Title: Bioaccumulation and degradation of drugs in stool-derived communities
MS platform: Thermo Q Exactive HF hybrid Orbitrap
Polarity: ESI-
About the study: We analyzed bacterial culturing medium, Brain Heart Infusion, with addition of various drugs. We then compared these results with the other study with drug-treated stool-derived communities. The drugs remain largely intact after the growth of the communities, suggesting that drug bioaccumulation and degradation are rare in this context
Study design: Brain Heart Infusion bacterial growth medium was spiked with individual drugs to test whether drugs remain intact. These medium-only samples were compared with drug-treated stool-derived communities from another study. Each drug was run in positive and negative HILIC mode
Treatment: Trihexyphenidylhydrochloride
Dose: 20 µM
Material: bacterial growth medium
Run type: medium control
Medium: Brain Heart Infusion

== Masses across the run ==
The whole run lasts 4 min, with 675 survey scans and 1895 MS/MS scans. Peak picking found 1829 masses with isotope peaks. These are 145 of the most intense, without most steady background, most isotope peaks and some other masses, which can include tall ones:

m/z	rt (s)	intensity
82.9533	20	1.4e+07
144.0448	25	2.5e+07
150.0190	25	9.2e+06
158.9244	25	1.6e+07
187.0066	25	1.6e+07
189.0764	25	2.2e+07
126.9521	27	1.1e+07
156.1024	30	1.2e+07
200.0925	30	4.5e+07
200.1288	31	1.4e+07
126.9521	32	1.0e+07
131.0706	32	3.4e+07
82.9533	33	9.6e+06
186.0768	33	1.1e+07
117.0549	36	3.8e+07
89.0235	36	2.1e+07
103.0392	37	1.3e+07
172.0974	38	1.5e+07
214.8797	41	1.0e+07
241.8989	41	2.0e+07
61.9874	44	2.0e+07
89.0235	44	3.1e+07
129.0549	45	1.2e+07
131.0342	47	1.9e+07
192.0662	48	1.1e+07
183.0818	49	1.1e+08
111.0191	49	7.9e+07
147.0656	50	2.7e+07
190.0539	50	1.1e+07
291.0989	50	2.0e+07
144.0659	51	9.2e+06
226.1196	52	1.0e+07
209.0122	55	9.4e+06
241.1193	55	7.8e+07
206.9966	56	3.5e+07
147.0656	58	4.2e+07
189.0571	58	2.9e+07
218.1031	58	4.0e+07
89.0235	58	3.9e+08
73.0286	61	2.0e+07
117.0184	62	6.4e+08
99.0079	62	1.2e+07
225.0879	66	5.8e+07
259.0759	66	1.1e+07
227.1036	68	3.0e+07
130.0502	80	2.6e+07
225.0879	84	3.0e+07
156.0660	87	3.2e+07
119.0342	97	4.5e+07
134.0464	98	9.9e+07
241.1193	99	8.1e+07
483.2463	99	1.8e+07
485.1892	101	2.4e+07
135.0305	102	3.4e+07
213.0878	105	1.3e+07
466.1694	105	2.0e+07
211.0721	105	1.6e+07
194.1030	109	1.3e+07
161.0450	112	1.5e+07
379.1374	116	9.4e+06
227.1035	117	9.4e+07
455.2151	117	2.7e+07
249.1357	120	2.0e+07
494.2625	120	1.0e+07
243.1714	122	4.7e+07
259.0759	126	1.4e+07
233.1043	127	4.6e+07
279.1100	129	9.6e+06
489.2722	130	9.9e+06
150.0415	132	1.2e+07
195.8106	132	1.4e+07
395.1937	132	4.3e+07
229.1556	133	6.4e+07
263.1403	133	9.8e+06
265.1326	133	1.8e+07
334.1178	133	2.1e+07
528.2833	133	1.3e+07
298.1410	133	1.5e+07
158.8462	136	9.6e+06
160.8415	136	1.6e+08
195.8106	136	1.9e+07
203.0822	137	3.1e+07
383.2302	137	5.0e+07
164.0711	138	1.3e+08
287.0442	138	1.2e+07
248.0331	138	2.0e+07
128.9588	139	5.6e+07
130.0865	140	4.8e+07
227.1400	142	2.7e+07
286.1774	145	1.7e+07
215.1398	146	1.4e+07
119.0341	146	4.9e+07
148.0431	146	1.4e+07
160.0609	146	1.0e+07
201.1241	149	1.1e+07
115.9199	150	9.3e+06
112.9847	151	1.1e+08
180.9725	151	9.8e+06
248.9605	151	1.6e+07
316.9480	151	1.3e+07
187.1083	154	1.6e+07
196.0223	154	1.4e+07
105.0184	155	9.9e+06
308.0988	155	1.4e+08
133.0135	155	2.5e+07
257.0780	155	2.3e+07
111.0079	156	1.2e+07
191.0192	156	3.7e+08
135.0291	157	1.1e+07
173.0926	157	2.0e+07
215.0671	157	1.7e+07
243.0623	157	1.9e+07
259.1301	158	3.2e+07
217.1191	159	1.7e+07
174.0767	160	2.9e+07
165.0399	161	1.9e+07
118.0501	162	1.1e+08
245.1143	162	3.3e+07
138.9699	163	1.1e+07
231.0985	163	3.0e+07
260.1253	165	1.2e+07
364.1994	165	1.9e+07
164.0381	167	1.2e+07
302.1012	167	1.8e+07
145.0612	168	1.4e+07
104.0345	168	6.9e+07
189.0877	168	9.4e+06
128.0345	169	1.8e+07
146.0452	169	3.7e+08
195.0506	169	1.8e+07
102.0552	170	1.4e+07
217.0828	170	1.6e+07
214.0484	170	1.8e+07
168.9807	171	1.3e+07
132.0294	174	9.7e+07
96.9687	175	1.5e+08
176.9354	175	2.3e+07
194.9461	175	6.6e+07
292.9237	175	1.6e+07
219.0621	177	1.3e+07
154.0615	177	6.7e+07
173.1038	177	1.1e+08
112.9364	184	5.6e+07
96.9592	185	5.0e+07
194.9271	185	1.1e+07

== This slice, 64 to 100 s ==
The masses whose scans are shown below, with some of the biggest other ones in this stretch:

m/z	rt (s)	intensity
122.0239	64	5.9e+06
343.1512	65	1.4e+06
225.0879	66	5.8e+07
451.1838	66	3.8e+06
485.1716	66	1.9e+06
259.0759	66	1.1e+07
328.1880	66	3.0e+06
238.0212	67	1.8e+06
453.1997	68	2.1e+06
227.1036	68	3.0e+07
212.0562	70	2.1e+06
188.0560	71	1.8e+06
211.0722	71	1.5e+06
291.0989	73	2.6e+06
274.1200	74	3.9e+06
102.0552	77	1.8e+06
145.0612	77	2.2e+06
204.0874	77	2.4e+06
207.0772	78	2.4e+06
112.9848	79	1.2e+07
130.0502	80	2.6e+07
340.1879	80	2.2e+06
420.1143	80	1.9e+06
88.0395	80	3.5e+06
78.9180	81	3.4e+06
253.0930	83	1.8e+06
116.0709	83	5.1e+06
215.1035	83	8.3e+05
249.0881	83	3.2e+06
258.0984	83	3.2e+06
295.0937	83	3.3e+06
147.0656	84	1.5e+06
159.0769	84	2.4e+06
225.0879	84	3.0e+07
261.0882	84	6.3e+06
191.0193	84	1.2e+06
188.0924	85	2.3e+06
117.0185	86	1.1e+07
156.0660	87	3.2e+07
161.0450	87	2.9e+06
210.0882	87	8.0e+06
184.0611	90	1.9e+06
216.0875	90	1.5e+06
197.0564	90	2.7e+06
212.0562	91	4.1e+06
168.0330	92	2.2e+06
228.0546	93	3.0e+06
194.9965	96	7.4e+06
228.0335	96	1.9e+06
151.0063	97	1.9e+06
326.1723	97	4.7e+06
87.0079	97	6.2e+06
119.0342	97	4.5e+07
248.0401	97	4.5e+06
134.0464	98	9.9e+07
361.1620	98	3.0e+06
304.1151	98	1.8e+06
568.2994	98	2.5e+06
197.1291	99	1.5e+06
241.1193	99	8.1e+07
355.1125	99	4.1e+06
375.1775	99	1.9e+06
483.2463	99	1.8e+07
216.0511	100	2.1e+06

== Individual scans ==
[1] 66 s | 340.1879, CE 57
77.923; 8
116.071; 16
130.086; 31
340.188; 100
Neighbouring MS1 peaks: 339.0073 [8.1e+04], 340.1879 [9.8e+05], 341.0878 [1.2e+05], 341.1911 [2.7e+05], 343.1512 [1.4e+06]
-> Likely formula C16H27N3O5 ([M-H]-, ion C16H26N3O5-). This scan alone may not settle the call. (p = 0.91).
Peak formulas, by exact mass: 116.071 = C5H10NO2- | 130.086 = C6H12NO2- | 340.188 = C16H26N3O5- precursor

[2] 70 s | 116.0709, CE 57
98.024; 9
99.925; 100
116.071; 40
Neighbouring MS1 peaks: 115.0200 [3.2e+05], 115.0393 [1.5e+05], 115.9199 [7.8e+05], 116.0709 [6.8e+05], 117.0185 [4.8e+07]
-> The ion is C5H10NO2-. Possibly formed in the source. The spectrum may be mixed.

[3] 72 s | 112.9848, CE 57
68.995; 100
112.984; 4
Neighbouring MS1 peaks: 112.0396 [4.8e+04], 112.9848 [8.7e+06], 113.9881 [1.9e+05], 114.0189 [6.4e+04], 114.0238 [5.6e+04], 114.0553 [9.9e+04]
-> [M-H]- of C2HF3O2, probably Trifluoroacetic acid, O=C(O)C(F)(F)F. This scan alone may not settle the call. (p = 0.78).
Peak formulas, by exact mass: 68.995 = CF3- | 112.984 = C2F3O2- precursor
Chance of each structure for C2HF3O2 [M-H]-: 78% Trifluoroacetic acid, O=C(O)C(F)(F)F | 22% none of these

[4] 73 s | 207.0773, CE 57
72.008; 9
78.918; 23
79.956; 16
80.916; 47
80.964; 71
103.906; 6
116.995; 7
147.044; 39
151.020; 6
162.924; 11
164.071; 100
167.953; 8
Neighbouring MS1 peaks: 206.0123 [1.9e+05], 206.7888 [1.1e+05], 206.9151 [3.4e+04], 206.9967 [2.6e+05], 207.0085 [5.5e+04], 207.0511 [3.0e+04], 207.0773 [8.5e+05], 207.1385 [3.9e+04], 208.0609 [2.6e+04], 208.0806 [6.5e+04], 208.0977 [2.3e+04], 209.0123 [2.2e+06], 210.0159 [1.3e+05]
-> [M-H]- of C10H12N2O3, probably N-carbamoylphenylalanine, NC(=O)NC(Cc1ccccc1)C(=O)O.

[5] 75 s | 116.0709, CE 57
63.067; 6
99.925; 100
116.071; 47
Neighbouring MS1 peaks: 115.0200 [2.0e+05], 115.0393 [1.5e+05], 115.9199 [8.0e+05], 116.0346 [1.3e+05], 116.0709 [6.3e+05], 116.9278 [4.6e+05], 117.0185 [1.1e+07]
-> The ion is C5H10NO2-. This scan alone may not settle the call. The spectrum may be mixed.

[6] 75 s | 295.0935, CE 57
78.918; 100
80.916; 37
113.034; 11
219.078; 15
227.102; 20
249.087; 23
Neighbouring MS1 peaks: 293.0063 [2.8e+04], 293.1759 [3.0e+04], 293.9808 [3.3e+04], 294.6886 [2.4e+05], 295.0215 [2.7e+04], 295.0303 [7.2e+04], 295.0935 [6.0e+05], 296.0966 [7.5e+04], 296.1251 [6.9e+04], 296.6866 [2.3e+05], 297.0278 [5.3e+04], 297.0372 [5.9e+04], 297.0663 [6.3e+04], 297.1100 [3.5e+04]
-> Tentative composition C13H15N2O6-.

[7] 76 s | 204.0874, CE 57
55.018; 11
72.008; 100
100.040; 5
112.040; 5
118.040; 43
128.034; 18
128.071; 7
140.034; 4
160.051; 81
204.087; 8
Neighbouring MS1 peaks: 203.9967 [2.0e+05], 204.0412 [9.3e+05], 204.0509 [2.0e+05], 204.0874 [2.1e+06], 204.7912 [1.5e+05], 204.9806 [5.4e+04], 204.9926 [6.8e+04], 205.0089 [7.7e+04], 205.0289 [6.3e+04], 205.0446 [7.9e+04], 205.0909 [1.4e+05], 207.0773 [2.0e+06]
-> The ion is C8H14NO5-. (p = 0.97).
Peak formulas, by exact mass: 55.018 = C3H3O- | 72.008 = C2H2NO2- | 100.040 = C4H6NO2- | 112.040 = C5H6NO2- | 128.034 = C5H6NO3- | 128.071 = C6H10NO2- | 140.034 = C6H6NO3- | 204.087 = C8H14NO5- precursor
Chance of each structure for C8H15NO5 [M-H]-: 10% COC(=O)C(C)NC(C(=O)O)C(C)O (in silico) | 9% CCC(NC(C(=O)O)C(C)O)C(=O)O | 81% none of these

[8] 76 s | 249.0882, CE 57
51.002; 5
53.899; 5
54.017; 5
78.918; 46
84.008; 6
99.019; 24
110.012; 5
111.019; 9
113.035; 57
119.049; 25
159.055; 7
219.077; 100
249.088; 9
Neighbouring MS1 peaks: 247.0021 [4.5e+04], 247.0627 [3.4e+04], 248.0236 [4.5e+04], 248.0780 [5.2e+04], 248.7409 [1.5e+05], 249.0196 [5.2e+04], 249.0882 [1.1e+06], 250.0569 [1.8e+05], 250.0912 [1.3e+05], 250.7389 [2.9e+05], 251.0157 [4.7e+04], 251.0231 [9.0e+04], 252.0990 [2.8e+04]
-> [M-H]- of C12H14N2O4; probably Cyclo-(D-seryl-tyrosyl), O=C1NC(Cc2ccc(O)cc2)C(=O)NC1CO or a near isomer. (p = 0.75). Class: Carboxylic acids and derivatives.
Peak formulas, by exact mass: 84.008 = C3H2NO2- | 99.019 = C3H3N2O2- | 111.019 = C4H3N2O2- | 113.035 = C4H5N2O2- | 119.049 = C8H7O- | 159.055 = C9H7N2O- | 219.077 = C11H11N2O3- | 249.088 = C12H13N2O4- precursor

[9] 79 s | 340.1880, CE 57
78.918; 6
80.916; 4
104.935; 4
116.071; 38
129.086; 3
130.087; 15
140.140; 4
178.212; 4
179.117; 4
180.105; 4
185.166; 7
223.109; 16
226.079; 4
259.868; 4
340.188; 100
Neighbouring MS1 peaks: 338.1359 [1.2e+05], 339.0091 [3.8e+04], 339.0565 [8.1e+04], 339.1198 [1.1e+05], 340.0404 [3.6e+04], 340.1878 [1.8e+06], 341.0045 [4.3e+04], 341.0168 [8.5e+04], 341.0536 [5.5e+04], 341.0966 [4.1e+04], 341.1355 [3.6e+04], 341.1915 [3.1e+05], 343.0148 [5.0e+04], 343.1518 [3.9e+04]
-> The ion is C16H26N3O5-. (p = 0.98).
Peak formulas, by exact mass: 116.071 = C5H10NO2- | 130.087 = C6H12NO2- | 179.117 = C10H15N2O- | 185.166 = C10H21N2O- | 223.109 = C11H15N2O3- | 340.188 = C16H26N3O5- precursor

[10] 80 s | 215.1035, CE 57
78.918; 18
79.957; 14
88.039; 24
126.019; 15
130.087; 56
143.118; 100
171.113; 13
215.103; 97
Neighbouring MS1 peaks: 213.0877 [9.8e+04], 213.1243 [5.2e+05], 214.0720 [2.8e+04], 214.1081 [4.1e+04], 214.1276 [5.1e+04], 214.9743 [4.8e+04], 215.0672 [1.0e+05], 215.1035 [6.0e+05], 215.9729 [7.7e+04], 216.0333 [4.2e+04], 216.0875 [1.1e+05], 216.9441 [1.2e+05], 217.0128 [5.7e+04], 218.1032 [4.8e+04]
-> Likely formula C9H16N2O4 ([M-H]-, ion C9H15N2O4-). (p = 0.99).
Peak formulas, by exact mass: 88.039 = C3H6NO2- | 126.019 = C5H4NO3- | 130.087 = C6H12NO2- | 143.118 = C7H15N2O- | 171.113 = C8H15N2O2- | 215.103 = C9H15N2O4- precursor
Chance of each structure for C9H16N2O4 [M-H]-: 29% 2-[(2-formamidoacetyl)amino]-4-methylpentanoic acid, CC(C)CC(NC(=O)CNC=O)C(=O)O | 13% CCC(C)C(NC(=O)CNC=O)C(=O)O (in silico) | 4% 2-[(2-formamidoacetyl)-methylamino]-3-methylbutanoic acid, CC(C)C(C(=O)O)N(C)C(=O)CNC=O | 54% none of these

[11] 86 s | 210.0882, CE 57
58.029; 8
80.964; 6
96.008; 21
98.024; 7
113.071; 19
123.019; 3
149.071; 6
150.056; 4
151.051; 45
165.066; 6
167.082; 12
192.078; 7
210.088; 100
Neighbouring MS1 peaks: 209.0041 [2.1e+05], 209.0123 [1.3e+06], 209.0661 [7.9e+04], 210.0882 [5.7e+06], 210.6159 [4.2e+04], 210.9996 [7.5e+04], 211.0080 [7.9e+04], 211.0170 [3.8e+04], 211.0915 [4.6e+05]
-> The ion is C9H12N3O3-. (p = 0.93).
Peak formulas, by exact mass: 58.029 = C2H4NO- | 96.008 = C4H2NO2- | 98.024 = C4H4NO2- | 113.071 = C5H9N2O- | 123.019 = C5H3N2O2- | 149.071 = C8H9N2O- | 150.056 = C8H8NO2- | 151.051 = C7H7N2O2- | 165.066 = C8H9N2O2- | 167.082 = C8H11N2O2- | 192.078 = C9H10N3O2- | 210.088 = C9H12N3O3- precursor

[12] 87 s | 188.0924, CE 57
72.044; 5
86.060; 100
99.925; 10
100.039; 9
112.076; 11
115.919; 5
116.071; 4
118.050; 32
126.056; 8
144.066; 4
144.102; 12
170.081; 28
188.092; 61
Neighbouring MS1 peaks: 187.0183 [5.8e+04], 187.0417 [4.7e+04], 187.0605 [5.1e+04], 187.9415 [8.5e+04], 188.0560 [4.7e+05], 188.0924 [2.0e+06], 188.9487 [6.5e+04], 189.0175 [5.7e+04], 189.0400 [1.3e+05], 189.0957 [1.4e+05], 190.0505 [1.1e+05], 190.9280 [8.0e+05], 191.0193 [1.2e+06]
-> Likely formula C8H15NO4 ([M-H]-, ion C8H14NO4-). (p = 0.99).
Peak formulas, by exact mass: 72.044 = C3H6NO- | 86.060 = C4H8NO- | 100.039 = C4H6NO2- | 112.076 = C6H10NO- | 116.071 = C5H10NO2- | 118.050 = C4H8NO3- | 126.056 = C6H8NO2- | 144.066 = C6H10NO3- | 144.102 = C7H14NO2- | 170.081 = C8H12NO3- | 188.092 = C8H14NO4- precursor
Chance of each structure for C8H15NO4 [M-H]-: 20% 2 -(Butylamido)-4-hydroxybutanoic acid, CCCC(=O)NC(CCO)C(=O)O | 3% 4-hydroxy-2-(2-methylpropanoylamino)butanoic acid, CC(C)C(=O)NC(CCO)C(=O)O (in silico) | 77% none of these

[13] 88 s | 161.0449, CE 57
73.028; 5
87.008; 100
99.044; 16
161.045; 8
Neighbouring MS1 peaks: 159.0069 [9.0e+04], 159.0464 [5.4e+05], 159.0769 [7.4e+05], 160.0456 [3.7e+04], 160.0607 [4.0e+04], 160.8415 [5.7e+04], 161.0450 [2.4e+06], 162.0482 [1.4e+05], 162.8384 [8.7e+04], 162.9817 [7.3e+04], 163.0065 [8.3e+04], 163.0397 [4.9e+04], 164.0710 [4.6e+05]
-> The ion is C6H9O5-. (p = 1.00).
Peak formulas, by exact mass: 73.028 = C3H5O2- | 87.008 = C3H3O3- | 99.044 = C5H7O2- | 161.045 = C6H9O5- precursor

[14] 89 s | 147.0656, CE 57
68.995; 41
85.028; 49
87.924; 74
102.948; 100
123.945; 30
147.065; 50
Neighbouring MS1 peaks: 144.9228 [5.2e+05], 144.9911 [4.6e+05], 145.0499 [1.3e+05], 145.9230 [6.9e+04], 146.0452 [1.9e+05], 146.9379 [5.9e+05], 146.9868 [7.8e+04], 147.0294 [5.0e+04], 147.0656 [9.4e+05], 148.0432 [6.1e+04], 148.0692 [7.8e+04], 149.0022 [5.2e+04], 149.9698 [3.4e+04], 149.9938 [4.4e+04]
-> The ion is C6H11O4-. This scan alone may not settle the call. Much of the strong signal is not assigned to this ion.

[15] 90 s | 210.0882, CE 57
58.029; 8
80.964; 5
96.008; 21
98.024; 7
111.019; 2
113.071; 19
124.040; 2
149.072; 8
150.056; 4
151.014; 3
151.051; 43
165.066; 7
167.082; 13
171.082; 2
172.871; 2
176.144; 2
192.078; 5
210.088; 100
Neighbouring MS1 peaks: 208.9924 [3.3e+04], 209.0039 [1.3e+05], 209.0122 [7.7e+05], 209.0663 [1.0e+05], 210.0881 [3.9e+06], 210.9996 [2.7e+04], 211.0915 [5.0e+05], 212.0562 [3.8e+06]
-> The ion is C9H12N3O3-. (p = 0.93). Class: Carboxylic acids and derivatives.
Peak formulas, by exact mass: 58.029 = C2H4NO- | 96.008 = C4H2NO2- | 98.024 = C4H4NO2- | 111.019 = C4H3N2O2- | 113.071 = C5H9N2O- | 124.040 = C6H6NO2- | 149.072 = C8H9N2O- | 150.056 = C8H8NO2- | 151.051 = C7H7N2O2- | 165.066 = C8H9N2O2- | 167.082 = C8H11N2O2- | 192.078 = C9H10N3O2- | 210.088 = C9H12N3O3- precursor

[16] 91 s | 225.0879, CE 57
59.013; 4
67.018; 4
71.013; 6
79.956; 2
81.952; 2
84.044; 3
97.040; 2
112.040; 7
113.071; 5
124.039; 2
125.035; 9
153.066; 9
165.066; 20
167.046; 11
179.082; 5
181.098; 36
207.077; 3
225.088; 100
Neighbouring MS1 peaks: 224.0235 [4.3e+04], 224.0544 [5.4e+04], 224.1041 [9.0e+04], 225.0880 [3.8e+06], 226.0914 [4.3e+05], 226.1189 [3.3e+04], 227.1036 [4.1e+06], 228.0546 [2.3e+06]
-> The ion is C10H13N2O4-. (p = 1.00). Class: Carboxylic acids and derivatives.
Peak formulas, by exact mass: 59.013 = C2H3O2- | 67.018 = C4H3O- | 71.013 = C3H3O2- | 84.044 = C4H6NO- | 97.040 = C4H5N2O- | 112.040 = C5H6NO2- | 113.071 = C5H9N2O- | 124.039 = C6H6NO2- | 125.035 = C5H5N2O2- | 153.066 = C7H9N2O2- | 165.066 = C8H9N2O2- | 167.046 = C7H7N2O3- | 179.082 = C9H11N2O2- | 181.098 = C9H13N2O2- | 207.077 = C10H11N2O3- | 225.088 = C10H13N2O4- precursor

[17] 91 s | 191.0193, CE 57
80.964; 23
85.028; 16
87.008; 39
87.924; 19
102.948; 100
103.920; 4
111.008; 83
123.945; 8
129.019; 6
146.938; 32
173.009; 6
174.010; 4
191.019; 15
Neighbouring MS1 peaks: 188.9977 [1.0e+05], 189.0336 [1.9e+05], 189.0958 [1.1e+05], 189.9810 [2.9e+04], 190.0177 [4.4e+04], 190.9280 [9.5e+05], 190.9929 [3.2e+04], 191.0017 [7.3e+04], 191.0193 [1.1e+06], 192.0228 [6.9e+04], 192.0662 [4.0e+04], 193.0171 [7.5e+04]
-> [M-H]- of C6H8O7, probably Citric acid, O=C(O)CC(O)(CC(=O)O)C(=O)O. Much of the strong signal is not assigned to this ion. The spectrum may be mixed.

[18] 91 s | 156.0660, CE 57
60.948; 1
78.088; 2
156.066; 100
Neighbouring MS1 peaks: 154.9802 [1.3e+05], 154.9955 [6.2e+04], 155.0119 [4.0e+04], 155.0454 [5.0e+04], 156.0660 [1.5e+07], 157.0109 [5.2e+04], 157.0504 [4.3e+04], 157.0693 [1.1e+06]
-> Tentative composition C7H10NO3-. This scan alone may not settle the call.

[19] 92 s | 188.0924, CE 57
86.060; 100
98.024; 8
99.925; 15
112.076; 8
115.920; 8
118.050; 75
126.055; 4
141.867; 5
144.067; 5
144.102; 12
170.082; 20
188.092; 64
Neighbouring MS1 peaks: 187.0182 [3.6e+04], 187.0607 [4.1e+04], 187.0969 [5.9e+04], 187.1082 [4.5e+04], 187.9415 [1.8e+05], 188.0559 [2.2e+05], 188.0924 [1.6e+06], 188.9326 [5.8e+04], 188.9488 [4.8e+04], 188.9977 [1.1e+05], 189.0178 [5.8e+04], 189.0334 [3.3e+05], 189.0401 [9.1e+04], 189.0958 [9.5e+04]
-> Likely formula C8H15NO4 ([M-H]-, ion C8H14NO4-). (p = 0.99).
Peak formulas, by exact mass: 86.060 = C4H8NO- | 98.024 = C4H4NO2- | 112.076 = C6H10NO- | 118.050 = C4H8NO3- | 126.055 = C6H8NO2- | 144.067 = C6H10NO3- | 144.102 = C7H14NO2- | 170.082 = C8H12NO3- | 188.092 = C8H14NO4- precursor
Chance of each structure for C8H15NO4 [M-H]-: 20% 2 -(Butylamido)-4-hydroxybutanoic acid, CCCC(=O)NC(CCO)C(=O)O | 3% 4-hydroxy-2-(2-methylpropanoylamino)butanoic acid, CC(C)C(=O)NC(CCO)C(=O)O (in silico) | 77% none of these

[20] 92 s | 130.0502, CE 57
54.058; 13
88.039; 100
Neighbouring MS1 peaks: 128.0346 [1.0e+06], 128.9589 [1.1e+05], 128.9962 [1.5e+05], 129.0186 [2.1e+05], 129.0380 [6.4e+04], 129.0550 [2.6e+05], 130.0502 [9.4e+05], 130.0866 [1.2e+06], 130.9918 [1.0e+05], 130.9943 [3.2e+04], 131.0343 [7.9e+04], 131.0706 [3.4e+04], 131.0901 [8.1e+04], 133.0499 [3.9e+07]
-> Likely formula C5H9NO3 ([M-H]-, ion C5H8NO3-). This scan alone may not settle the call. (p = 0.82) The spectrum may be mixed.
Peak formulas, by exact mass: 88.039 = C3H6NO2-
Chance of each structure for C5H9NO3 [M-H]-: 37% N-acetylalanine, CC(=O)NC(C)C(=O)O | 13% 2-(1-hydroxyethenylamino)propanoic acid, C=C(O)NC(C)C(=O)O | 9% N-Acetyl-beta-alanine, CC(=O)NCCC(=O)O | 41% none of these

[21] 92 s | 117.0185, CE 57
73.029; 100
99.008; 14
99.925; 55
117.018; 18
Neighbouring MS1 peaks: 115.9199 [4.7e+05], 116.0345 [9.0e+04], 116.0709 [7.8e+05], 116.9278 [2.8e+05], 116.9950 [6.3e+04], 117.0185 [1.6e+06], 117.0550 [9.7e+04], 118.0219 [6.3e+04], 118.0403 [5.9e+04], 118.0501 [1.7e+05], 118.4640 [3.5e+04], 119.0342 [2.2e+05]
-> [M-H]- of C4H6O4, probably Succinic acid, O=C(O)CCC(=O)O. (p = 0.75).
Peak formulas, by exact mass: 73.029 = C3H5O2- | 99.008 = C4H3O3- | 117.018 = C4H5O4- precursor
Chance of each structure for C4H6O4 [M-H]-: 75% Succinic acid, O=C(O)CCC(=O)O | 25% none of these

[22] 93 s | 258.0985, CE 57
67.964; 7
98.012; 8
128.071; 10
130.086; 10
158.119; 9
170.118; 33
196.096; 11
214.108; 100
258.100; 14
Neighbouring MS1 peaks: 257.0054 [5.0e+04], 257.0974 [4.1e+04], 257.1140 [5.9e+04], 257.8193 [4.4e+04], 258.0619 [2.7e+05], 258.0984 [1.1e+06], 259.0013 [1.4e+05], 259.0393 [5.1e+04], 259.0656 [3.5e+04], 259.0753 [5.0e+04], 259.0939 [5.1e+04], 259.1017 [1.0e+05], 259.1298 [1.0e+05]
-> Likely formula C11H17NO6 ([M-H]-, ion C11H16NO6-). (p = 0.97).
Peak formulas, by exact mass: 128.071 = C6H10NO2- | 130.086 = C6H12NO2- | 158.119 = C8H16NO2- | 170.118 = C9H16NO2- | 196.096 = C10H14NO3- | 214.108 = C10H16NO4-

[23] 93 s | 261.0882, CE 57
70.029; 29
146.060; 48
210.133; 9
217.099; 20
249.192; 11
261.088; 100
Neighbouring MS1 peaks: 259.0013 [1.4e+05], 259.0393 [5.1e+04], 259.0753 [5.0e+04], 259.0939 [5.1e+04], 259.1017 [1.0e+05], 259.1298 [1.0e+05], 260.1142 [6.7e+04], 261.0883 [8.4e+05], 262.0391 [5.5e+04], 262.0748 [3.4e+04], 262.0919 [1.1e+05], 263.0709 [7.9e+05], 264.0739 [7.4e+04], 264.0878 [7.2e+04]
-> Likely formula C13H14N2O4 ([M-H]-, ion C13H13N2O4-). (p = 0.81).
Peak formulas, by exact mass: 70.029 = C3H4NO- | 146.060 = C9H8NO- | 217.099 = C12H13N2O2- | 261.088 = C13H13N2O4- precursor
Chance of each structure for C13H14N2O4 [M-H]-: 48% O=C(O)CC1NC(=O)C(Cc2ccccc2)NC1=O | 52% none of these

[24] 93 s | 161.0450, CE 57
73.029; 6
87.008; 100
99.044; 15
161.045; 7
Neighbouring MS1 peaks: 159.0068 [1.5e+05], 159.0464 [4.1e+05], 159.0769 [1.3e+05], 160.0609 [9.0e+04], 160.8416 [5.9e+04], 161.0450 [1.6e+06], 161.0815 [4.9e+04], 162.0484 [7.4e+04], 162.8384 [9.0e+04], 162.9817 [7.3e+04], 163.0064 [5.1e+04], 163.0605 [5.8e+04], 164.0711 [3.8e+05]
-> The ion is C6H9O5-. (p = 1.00).
Peak formulas, by exact mass: 73.029 = C3H5O2- | 87.008 = C3H3O3- | 99.044 = C5H7O2- | 161.045 = C6H9O5- precursor

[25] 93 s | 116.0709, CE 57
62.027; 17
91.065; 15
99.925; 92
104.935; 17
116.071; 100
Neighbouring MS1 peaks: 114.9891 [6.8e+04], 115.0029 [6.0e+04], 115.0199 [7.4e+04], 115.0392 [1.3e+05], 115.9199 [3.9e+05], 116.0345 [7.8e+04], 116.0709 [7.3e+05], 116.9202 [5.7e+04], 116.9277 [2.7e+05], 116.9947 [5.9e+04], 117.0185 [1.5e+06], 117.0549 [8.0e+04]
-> Tentative composition C5H10NO2-.

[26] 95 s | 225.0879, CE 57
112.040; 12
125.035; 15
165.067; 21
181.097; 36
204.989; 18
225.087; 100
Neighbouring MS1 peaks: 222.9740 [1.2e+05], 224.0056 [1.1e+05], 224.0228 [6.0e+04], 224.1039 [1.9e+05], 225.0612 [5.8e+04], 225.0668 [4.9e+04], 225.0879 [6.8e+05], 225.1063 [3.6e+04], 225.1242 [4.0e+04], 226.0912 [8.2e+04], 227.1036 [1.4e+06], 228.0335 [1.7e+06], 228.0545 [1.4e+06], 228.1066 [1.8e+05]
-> Tentative composition C10H13N2O4-. (p = 0.62).
Peak formulas, by exact mass: 112.040 = C5H6NO2- | 125.035 = C5H5N2O2- | 165.067 = C8H9N2O2- | 181.097 = C9H13N2O2- | 225.087 = C10H13N2O4- precursor

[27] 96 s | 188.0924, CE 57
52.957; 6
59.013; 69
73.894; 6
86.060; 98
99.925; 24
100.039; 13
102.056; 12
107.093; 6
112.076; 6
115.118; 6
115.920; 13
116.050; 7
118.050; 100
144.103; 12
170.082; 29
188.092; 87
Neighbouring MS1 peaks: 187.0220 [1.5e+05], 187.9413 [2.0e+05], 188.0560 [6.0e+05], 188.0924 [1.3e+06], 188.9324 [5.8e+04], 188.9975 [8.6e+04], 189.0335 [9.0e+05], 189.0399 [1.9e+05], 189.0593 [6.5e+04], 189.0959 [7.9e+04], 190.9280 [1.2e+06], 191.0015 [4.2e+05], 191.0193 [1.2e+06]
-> Likely formula C8H15NO4 ([M-H]-, ion C8H14NO4-). (p = 0.95).
Peak formulas, by exact mass: 59.013 = C2H3O2- | 86.060 = C4H8NO- | 100.039 = C4H6NO2- | 102.056 = C4H8NO2- | 112.076 = C6H10NO- | 116.050 = C8H6N- | 118.050 = C4H8NO3- | 144.103 = C7H14NO2- | 170.082 = C8H12NO3- | 188.092 = C8H14NO4- precursor
Chance of each structure for C8H15NO4 [M-H]-: 19% 2 -(Butylamido)-4-hydroxybutanoic acid, CCCC(=O)NC(CCO)C(=O)O | 3% 4-hydroxy-2-(2-methylpropanoylamino)butanoic acid, CC(C)C(=O)NC(CCO)C(=O)O (in silico) | 78% none of these

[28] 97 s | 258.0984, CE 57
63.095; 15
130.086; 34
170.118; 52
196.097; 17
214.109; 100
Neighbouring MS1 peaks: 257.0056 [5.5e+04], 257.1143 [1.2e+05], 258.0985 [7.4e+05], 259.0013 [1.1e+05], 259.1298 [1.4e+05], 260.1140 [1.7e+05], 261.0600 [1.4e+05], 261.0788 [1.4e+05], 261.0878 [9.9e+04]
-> Likely formula C11H17NO6 ([M-H]-, ion C11H16NO6-). (p = 0.99).
Peak formulas, by exact mass: 130.086 = C6H12NO2- | 170.118 = C9H16NO2- | 196.097 = C10H14NO3- | 214.109 = C10H16NO4-

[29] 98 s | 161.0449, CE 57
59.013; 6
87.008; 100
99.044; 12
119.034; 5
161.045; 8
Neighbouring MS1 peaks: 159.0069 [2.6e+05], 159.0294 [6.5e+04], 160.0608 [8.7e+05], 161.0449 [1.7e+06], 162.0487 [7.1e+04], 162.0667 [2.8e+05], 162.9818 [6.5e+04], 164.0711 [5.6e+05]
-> The ion is C6H9O5-. (p = 1.00).
Peak formulas, by exact mass: 59.013 = C2H3O2- | 87.008 = C3H3O3- | 99.044 = C5H7O2- | 119.034 = C4H7O4- | 161.045 = C6H9O5- precursor

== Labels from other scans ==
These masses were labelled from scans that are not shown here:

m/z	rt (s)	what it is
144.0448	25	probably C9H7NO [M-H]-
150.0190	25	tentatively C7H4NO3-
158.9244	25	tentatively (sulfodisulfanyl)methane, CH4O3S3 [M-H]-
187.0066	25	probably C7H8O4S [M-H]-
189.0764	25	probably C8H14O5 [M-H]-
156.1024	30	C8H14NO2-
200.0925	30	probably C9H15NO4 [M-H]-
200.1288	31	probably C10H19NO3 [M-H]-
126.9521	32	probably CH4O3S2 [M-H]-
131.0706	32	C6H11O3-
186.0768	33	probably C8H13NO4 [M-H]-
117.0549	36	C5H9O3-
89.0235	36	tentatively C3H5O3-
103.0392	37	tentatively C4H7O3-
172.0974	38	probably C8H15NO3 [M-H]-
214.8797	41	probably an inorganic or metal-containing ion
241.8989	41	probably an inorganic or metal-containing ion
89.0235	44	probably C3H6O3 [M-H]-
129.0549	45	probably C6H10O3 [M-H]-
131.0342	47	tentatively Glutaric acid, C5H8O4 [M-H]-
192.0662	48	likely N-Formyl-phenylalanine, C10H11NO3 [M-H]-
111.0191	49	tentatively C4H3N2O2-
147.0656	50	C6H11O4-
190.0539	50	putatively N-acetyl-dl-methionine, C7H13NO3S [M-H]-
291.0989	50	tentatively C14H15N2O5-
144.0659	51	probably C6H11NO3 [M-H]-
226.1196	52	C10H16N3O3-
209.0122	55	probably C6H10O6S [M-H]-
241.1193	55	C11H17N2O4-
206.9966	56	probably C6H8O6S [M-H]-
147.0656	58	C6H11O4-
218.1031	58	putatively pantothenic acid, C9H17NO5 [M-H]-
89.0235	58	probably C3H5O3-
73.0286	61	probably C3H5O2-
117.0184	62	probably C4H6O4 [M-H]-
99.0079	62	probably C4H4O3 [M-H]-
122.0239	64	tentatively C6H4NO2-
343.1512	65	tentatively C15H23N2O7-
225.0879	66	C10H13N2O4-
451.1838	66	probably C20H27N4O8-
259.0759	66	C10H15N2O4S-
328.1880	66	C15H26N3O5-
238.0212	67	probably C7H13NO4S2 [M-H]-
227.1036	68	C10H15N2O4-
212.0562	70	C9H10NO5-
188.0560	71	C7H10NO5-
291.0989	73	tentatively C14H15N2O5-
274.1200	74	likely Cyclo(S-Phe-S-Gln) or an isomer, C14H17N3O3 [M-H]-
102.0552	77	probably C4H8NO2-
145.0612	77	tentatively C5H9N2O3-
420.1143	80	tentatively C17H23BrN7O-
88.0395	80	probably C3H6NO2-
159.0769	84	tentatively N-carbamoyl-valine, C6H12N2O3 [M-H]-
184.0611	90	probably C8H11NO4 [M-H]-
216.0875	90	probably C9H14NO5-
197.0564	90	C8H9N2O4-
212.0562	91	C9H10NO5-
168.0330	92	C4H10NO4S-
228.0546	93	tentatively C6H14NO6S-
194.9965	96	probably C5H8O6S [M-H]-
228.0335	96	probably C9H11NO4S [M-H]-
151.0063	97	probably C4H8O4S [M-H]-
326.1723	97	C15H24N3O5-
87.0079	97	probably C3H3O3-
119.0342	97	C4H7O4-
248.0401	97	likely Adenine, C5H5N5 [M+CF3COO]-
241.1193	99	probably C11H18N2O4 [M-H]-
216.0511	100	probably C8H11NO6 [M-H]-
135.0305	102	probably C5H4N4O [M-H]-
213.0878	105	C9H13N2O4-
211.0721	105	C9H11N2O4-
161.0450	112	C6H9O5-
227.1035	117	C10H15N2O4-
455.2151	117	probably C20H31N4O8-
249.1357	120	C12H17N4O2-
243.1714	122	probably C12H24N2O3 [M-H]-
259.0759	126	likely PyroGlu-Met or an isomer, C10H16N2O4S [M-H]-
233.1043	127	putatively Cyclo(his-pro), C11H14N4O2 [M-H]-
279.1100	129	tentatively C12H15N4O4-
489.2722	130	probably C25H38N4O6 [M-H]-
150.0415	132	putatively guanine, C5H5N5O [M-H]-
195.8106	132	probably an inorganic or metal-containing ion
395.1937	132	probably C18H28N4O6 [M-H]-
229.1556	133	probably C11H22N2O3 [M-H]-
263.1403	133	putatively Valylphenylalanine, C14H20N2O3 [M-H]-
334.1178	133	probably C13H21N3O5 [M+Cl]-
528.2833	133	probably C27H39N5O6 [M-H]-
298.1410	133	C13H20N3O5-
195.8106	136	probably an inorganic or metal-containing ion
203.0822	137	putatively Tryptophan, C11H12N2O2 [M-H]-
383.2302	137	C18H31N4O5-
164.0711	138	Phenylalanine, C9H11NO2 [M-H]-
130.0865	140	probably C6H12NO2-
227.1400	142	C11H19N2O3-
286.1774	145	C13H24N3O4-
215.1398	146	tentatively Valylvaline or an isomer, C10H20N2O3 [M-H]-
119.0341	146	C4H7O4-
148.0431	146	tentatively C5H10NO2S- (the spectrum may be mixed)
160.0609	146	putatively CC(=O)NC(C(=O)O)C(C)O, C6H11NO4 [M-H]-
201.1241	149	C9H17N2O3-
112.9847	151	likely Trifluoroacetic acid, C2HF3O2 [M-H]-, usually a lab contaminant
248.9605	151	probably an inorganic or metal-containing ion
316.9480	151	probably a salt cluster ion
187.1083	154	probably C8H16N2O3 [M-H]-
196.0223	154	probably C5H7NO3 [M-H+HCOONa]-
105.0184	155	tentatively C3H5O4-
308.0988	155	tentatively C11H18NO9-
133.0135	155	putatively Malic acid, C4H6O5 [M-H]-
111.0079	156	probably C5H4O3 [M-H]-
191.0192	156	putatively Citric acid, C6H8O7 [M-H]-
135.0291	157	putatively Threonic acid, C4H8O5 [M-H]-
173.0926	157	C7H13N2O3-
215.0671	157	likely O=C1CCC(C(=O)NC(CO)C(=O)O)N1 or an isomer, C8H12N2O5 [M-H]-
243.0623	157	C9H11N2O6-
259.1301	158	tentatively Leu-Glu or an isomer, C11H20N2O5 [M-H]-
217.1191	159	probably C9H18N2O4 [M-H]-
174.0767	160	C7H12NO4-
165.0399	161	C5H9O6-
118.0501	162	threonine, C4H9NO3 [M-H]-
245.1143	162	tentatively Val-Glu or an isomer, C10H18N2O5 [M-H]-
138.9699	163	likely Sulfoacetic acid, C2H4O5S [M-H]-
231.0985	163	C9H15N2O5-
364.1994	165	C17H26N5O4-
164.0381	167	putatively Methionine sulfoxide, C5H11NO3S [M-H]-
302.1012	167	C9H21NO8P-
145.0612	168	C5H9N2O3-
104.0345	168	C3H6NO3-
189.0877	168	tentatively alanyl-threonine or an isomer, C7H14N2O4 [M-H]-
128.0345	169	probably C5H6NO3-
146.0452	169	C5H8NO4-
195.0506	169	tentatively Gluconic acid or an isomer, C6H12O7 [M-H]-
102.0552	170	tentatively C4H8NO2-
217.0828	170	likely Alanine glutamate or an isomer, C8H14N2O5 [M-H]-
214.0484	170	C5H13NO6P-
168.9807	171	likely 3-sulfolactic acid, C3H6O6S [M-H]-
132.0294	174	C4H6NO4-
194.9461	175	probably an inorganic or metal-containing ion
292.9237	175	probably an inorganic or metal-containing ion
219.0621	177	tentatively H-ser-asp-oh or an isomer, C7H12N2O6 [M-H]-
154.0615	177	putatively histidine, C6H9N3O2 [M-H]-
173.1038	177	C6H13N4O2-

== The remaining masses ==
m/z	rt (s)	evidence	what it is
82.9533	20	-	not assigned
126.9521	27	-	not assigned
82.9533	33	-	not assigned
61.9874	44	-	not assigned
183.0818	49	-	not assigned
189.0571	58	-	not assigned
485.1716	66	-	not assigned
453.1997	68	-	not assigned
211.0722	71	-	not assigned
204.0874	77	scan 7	C8H14NO5-
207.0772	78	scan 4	likely N-carbamoylphenylalanine, C10H12N2O3 [M-H]-
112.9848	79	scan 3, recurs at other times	likely Trifluoroacetic acid, C2HF3O2 [M-H]-, usually a lab contaminant (perhaps background, or a peak's tail)
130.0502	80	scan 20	probably C5H9NO3 [M-H]- (the spectrum may be mixed)
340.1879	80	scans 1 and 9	probably C16H27N3O5 [M-H]-
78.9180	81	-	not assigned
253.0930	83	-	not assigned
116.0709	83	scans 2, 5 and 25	probably C5H10NO2- (the spectrum may be mixed)
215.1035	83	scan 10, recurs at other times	probably C9H16N2O4 [M-H]- (perhaps background, or a peak's tail)
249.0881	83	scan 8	likely Cyclo-(D-seryl-tyrosyl) or an isomer, C12H14N2O4 [M-H]-
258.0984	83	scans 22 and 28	probably C11H17NO6 [M-H]-
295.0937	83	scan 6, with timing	probably [M+HCOO]- of the molecule that gives 249.0881 (likely Cyclo-(D-seryl-tyrosyl) or an isomer)
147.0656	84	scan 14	probably C6H11O4- (the spectrum may be mixed)
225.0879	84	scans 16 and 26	C10H13N2O4-
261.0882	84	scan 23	probably C13H14N2O4 [M-H]-
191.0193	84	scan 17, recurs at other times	likely Citric acid, C6H8O7 [M-H]- (the spectrum may be mixed) (perhaps background, or a peak's tail)
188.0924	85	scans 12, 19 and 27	probably C8H15NO4 [M-H]-
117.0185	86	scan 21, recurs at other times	likely Succinic acid, C4H6O4 [M-H]- (perhaps background, or a peak's tail)
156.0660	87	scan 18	tentatively C7H10NO3-
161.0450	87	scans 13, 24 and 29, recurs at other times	C6H9O5- (perhaps background, or a peak's tail)
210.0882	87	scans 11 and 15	C9H12N3O3-
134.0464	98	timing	probably [M-H]- of the molecule that gives 248.0401 (likely Adenine)
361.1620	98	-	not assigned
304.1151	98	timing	probably [M+NO3]- of the molecule that gives 241.1193 (C11H18N2O4)
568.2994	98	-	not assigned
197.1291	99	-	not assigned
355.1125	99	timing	probably [M+CF3COO]- of the molecule that gives 241.1193 (C11H18N2O4)
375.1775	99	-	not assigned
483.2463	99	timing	probably [2M-H]- of the molecule that gives 241.1193 (C11H18N2O4)
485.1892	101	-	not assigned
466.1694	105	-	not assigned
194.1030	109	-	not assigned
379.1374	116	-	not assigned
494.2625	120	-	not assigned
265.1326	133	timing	probably [M+Cl]- of the molecule that gives 229.1556 (C11H22N2O3)
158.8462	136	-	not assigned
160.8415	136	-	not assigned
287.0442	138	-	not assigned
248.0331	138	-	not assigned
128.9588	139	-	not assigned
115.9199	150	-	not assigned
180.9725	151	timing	probably [M-H+HCOONa]- of the molecule that gives 112.9847 (likely Trifluoroacetic acid), usually a lab contaminant
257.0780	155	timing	probably [2M-H]- of the molecule that gives 196.0223 (C5H7NO3)
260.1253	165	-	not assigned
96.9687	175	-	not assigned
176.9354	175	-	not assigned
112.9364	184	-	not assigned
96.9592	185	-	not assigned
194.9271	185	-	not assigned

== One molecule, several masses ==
- At 83 s, 2 masses probably come from one molecule, likely Cyclo-(D-seryl-tyrosyl) or an isomer (C12H14N2O4): 249.0881 [M-H]- and 295.0937 [M+HCOO]-.
- At 97 s, 2 masses probably come from one molecule, likely Adenine (C5H5N5): 248.0401 [M+CF3COO]- and 134.0464 [M-H]-.
- At 99 s, 4 masses probably come from one molecule, C11H18N2O4: 241.1193 [M-H]-, 304.1151 [M+NO3]-, 355.1125 [M+CF3COO]- and 483.2463 [2M-H]-.
- At 133 s, 2 masses probably come from one molecule, C11H22N2O3: 229.1556 [M-H]- and 265.1326 [M+Cl]-.
- At 151 s, 2 masses probably come from one molecule, likely Trifluoroacetic acid (C2HF3O2), usually a lab contaminant: 112.9847 [M-H]- and 180.9725 [M-H+HCOONa]-.
- At 154 s, 2 masses probably come from one molecule, C5H7NO3: 196.0223 [M-H+HCOONa]- and 257.0780 [2M-H]-.